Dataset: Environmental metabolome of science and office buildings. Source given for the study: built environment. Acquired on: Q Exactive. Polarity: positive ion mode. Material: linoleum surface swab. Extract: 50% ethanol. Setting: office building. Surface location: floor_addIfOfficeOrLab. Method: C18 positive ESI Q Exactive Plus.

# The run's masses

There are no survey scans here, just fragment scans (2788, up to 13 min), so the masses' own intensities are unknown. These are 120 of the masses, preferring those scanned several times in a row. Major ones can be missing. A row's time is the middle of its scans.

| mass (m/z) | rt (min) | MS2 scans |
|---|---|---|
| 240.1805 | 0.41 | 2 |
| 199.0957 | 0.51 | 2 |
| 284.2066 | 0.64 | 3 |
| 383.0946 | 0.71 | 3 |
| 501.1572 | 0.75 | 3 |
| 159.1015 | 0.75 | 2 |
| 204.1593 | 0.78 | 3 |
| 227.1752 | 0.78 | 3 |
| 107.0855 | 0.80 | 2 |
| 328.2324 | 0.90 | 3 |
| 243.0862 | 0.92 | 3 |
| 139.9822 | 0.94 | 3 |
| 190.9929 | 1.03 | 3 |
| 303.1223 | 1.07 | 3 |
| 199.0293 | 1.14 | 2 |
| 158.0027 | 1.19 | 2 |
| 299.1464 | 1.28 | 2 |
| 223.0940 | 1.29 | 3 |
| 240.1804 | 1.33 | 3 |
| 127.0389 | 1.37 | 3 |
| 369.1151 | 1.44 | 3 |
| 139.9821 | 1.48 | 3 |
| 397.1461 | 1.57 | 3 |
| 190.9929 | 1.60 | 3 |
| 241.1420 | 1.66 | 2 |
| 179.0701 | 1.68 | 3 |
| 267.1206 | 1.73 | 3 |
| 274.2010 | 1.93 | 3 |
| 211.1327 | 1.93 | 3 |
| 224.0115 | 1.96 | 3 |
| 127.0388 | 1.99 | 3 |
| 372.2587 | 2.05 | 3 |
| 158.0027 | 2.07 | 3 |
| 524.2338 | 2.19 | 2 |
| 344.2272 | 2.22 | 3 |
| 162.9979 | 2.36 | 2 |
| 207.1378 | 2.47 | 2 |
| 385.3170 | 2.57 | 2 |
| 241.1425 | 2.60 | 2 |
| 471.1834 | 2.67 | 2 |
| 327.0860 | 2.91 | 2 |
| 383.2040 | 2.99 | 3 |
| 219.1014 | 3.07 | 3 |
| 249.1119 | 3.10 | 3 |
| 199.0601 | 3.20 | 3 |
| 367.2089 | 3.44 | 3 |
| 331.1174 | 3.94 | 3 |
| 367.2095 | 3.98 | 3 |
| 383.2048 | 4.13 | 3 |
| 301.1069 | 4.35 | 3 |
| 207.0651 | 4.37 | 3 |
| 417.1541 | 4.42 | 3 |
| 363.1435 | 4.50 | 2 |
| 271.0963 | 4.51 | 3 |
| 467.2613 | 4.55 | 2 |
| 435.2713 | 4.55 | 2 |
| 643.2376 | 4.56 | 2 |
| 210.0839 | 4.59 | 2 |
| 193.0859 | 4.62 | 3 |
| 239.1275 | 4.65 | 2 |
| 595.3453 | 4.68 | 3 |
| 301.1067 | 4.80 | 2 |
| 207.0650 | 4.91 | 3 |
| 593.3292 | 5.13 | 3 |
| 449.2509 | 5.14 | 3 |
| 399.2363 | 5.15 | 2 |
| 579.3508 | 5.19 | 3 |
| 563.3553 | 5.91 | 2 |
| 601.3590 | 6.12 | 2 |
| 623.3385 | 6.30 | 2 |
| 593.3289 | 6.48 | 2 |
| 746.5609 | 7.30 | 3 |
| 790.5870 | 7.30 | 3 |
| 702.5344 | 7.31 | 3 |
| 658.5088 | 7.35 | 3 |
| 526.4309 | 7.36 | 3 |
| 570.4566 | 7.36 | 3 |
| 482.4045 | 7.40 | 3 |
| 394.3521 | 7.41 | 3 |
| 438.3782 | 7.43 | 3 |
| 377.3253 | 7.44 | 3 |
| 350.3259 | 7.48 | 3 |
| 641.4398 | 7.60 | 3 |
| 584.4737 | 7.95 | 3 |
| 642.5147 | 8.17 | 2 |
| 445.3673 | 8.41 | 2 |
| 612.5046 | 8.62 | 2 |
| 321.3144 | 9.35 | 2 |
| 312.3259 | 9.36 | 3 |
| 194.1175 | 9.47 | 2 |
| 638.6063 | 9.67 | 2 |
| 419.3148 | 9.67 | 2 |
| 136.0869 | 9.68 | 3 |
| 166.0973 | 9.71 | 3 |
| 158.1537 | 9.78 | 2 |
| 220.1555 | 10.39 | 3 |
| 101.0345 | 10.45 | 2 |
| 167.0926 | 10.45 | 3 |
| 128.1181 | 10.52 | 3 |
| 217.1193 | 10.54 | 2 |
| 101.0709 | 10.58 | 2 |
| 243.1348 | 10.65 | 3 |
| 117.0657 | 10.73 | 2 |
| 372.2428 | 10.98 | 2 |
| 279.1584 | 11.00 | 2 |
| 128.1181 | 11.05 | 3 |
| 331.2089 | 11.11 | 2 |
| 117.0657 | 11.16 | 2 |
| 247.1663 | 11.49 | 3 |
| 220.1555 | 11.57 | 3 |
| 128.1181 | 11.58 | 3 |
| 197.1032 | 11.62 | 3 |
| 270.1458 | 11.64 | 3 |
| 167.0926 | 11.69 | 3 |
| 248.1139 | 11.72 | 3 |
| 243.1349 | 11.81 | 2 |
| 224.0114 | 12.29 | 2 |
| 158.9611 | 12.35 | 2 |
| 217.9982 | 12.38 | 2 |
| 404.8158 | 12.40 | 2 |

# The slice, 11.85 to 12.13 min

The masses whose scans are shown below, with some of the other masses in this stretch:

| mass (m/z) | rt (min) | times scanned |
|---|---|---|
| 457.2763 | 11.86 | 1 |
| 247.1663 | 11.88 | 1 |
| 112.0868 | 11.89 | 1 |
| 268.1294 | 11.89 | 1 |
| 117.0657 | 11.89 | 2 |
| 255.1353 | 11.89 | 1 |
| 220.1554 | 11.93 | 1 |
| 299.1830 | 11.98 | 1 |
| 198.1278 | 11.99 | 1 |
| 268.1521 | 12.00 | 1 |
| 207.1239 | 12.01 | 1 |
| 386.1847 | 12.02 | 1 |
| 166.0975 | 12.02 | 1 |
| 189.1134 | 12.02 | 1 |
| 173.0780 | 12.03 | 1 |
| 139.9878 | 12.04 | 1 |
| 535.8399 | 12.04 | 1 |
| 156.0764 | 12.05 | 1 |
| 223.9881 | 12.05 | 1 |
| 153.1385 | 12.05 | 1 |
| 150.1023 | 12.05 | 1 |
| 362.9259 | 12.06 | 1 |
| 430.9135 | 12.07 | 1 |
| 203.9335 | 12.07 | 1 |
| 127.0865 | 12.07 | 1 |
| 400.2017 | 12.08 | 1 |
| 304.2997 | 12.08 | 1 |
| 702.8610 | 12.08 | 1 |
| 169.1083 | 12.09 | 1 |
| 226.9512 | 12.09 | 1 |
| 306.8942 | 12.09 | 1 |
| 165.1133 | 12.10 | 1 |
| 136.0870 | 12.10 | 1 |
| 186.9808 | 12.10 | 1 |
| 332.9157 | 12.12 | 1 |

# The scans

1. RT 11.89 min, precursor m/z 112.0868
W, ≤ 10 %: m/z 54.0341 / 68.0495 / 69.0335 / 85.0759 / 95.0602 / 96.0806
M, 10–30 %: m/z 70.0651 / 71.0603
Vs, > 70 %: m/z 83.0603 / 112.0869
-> Ion formula C5H10N3+; adduct and structure open.
Fragment ions:
- 112.0869 C5H10N3+ precursor
- 95.0602 C5H7N2+ (loss of NH3)
- 85.0759 C4H9N2+ (loss of HCN)
- 83.0603 C4H7N2+ (loss of CH3N)
- 71.0603 C3H7N2+ (loss of C2H3N)
- 70.0651 C4H8N+ (loss of CH2N2)
- 68.0495 C4H6N+ (loss of CH4N2)
- 54.0341 C3H4N+ (loss of C2H6N2)

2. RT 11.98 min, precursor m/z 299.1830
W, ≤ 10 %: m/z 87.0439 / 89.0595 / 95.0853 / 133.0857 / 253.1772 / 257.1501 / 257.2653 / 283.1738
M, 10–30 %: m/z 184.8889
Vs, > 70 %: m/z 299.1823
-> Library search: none. Formula: undetermined. Mass differences fit CH2O2 to 253.1772. Small ions: 133.0857 C6H13O3+, 95.0853 C7H11+, 89.0595 C4H9O2+, 87.0439 C4H7O2+.

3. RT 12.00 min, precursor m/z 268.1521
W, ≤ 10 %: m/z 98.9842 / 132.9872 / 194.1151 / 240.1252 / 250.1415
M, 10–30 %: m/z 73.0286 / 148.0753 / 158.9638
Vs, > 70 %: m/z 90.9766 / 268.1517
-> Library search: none. Formula: undetermined. Small ions: 73.0286 C3H5O2+.

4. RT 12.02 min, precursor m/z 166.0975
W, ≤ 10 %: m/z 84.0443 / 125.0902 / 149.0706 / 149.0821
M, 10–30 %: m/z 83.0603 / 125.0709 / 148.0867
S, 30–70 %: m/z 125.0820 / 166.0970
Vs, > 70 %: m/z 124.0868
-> C8H12N3O+; most likely C8H11N3O as [M+H]+. No structure assigned.
Ranked candidates for C8H11N3O [M+H]+:
- N-(2,5-dimethylpyrimidin-4-yl)acetamide, CC(=O)Nc1nc(C)ncc1C (in silico): 9%
- CC(=O)Nc1cnc(C)nc1C (in silico): 4%
- CC(=O)Nc1nc(C)cnc1C (in silico): 4%
- none of these: 83%
Fragment ions:
- 166.0970 C8H12N3O+ precursor
- 149.0706 C8H9N2O+ (loss of NH3)
- 148.0867 C8H10N3+ (loss of H2O)
- 125.0709 C6H9N2O+ (loss of C2H3N)
- 124.0868 C6H10N3+ (loss of C2H2O)
- 84.0443 C4H6NO+ (loss of C4H6N2)
- 83.0603 C4H7N2+ (loss of C4H5NO)

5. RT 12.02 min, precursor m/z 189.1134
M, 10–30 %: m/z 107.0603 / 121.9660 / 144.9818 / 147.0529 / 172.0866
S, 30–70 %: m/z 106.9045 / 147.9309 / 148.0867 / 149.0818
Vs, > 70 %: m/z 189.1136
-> Ion formula C10H13N4+; adduct and structure open.

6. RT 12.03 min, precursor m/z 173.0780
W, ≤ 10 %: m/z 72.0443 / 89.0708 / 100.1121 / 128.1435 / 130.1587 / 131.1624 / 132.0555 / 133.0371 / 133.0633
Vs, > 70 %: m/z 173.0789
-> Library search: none. Formula: undetermined.

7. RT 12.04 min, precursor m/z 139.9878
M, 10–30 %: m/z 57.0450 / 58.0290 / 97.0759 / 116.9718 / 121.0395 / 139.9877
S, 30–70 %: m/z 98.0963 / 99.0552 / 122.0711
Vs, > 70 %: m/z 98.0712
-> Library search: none. Formula: undetermined.

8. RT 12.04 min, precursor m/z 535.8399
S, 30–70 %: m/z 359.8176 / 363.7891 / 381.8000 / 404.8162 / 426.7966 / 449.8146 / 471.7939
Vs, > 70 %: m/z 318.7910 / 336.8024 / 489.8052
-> Likely inorganic or metal-containing ion.

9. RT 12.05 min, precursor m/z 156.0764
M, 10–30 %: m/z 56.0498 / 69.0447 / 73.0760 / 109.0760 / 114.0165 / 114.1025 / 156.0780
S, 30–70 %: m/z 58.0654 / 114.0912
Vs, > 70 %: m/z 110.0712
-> C6H10N3O2+; most likely C6H9N3O2 as [M+H]+. No structure assigned.
Ranked candidates for C6H9N3O2 [M+H]+:
- histidine, NC(Cc1c[nH]cn1)C(=O)O: 14%
- none of these: 86%
Fragment ions:
- 156.0780 C6H10N3O2+ precursor
- 110.0712 C5H8N3+ (loss of CH2O2)
- 73.0760 C3H9N2+ (loss of C3HNO2)
- 69.0447 C3H5N2+ (loss of C3H5NO2)
- 58.0654 C3H8N+ (loss of C3H2N2O2)
- 56.0498 C3H6N+

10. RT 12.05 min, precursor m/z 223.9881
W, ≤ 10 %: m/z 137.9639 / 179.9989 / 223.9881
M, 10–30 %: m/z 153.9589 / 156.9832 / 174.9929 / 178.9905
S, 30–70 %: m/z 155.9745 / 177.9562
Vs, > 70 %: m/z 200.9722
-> Likely inorganic or metal-containing ion.

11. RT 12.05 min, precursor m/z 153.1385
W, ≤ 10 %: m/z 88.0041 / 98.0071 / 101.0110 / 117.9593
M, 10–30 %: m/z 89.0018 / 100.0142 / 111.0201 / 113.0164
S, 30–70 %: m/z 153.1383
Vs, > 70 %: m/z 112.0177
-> Ion formula C9H17N2+; adduct and structure open. This scan alone may not settle the call. Much of the strong signal is not assigned to this ion.

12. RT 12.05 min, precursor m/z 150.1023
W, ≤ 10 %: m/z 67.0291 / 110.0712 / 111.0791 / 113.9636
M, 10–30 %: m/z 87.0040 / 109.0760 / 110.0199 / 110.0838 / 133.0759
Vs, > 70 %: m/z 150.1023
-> Tentative composition C8H12N3+.
Fragment ions:
- 150.1023 C8H12N3+ precursor
- 133.0759 C8H9N2+ (loss of NH3)
- 110.0712 C5H8N3+ (loss of C3H4)
- 109.0760 C6H9N2+ (loss of C2H3N)
- 67.0291 C3H3N2+ (loss of C5H9N)

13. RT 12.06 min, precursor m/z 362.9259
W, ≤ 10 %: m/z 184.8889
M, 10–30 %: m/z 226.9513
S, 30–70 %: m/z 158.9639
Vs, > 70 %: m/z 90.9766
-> Likely salt cluster ion.

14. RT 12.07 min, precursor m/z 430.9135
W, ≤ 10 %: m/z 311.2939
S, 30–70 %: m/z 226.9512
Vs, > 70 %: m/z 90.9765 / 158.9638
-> Likely salt cluster ion.

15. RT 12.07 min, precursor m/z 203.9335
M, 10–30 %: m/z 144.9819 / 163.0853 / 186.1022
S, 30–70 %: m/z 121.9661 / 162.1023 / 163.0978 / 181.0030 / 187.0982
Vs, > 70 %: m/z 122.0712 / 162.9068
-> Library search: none. Formula: undetermined.

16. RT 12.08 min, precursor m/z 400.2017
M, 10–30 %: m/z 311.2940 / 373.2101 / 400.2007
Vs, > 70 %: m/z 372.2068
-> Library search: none. Tentative formulas, best first: C25H26N3O2+, score 0.39. Mass differences fit CO to 372.2068.

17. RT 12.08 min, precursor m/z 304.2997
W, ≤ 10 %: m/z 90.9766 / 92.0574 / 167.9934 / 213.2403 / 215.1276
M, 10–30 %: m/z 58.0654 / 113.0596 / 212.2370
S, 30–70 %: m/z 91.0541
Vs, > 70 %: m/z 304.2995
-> [M]+ of C21H38N; a weak lead is Benzododecinium, CCCCCCCCCCCC[N+](C)(C)Cc1ccccc1 or something close to it.
Fragment ions:
- 304.2995 C21H38N+ precursor
- 212.2370 C14H30N+ (loss of C7H8)
- 91.0541 C7H7+
- 58.0654 C3H8N+

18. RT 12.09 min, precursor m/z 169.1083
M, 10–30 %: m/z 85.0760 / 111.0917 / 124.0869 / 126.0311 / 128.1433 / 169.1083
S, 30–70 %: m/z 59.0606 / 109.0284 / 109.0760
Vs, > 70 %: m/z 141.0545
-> Ion formula C7H13N4O+; adduct and structure open. Another ion of the same compound would help confirm this.

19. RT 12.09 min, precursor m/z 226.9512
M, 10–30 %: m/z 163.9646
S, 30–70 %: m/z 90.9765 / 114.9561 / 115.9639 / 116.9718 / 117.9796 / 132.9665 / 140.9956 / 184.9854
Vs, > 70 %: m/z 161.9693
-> Likely salt cluster ion.

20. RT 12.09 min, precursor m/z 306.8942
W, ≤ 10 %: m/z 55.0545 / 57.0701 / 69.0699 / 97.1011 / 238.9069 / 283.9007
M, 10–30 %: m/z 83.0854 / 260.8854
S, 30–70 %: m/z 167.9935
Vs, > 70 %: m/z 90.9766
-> Likely inorganic or metal-containing ion. This scan alone may not settle the call.

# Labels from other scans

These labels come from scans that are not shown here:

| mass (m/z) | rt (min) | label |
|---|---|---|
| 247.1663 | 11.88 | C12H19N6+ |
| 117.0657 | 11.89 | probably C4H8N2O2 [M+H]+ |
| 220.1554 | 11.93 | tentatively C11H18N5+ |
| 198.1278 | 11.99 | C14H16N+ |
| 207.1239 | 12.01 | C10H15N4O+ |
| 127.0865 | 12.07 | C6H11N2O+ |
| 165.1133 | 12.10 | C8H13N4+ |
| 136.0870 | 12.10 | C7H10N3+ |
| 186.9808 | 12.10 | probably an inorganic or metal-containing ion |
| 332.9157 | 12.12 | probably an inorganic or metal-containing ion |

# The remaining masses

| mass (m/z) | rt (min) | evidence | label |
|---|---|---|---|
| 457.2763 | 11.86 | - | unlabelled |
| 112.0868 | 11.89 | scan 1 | C5H10N3+ |
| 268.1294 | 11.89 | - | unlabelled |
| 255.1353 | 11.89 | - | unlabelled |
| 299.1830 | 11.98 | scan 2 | unlabelled |
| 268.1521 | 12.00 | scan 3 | unlabelled |
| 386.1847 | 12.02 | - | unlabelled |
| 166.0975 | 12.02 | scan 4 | probably C8H11N3O [M+H]+ |
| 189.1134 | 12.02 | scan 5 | probably C10H13N4+ |
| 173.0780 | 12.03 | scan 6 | unlabelled |
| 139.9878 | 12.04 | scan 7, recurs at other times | unlabelled (perhaps background, or a peak's tail) |
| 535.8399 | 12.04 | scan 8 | probably an inorganic or metal-containing ion |
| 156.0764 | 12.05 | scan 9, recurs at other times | probably C6H9N3O2 [M+H]+ (perhaps background, or a peak's tail) |
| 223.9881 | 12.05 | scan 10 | probably an inorganic or metal-containing ion |
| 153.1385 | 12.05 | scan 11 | probably C9H17N2+ (the spectrum may be mixed) |
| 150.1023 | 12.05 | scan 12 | tentatively C8H12N3+ |
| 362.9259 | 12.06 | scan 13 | probably a salt cluster ion |
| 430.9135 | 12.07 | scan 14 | probably a salt cluster ion |
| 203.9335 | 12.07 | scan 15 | unlabelled |
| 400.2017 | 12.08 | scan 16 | unlabelled |
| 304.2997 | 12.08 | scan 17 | tentatively Benzododecinium or an isomer, C21H38N [M]+, usually a lab contaminant |
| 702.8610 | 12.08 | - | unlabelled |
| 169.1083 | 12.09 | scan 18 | probably C7H13N4O+ |
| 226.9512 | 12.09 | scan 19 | probably a salt cluster ion |
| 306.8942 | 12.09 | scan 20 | probably an inorganic or metal-containing ion |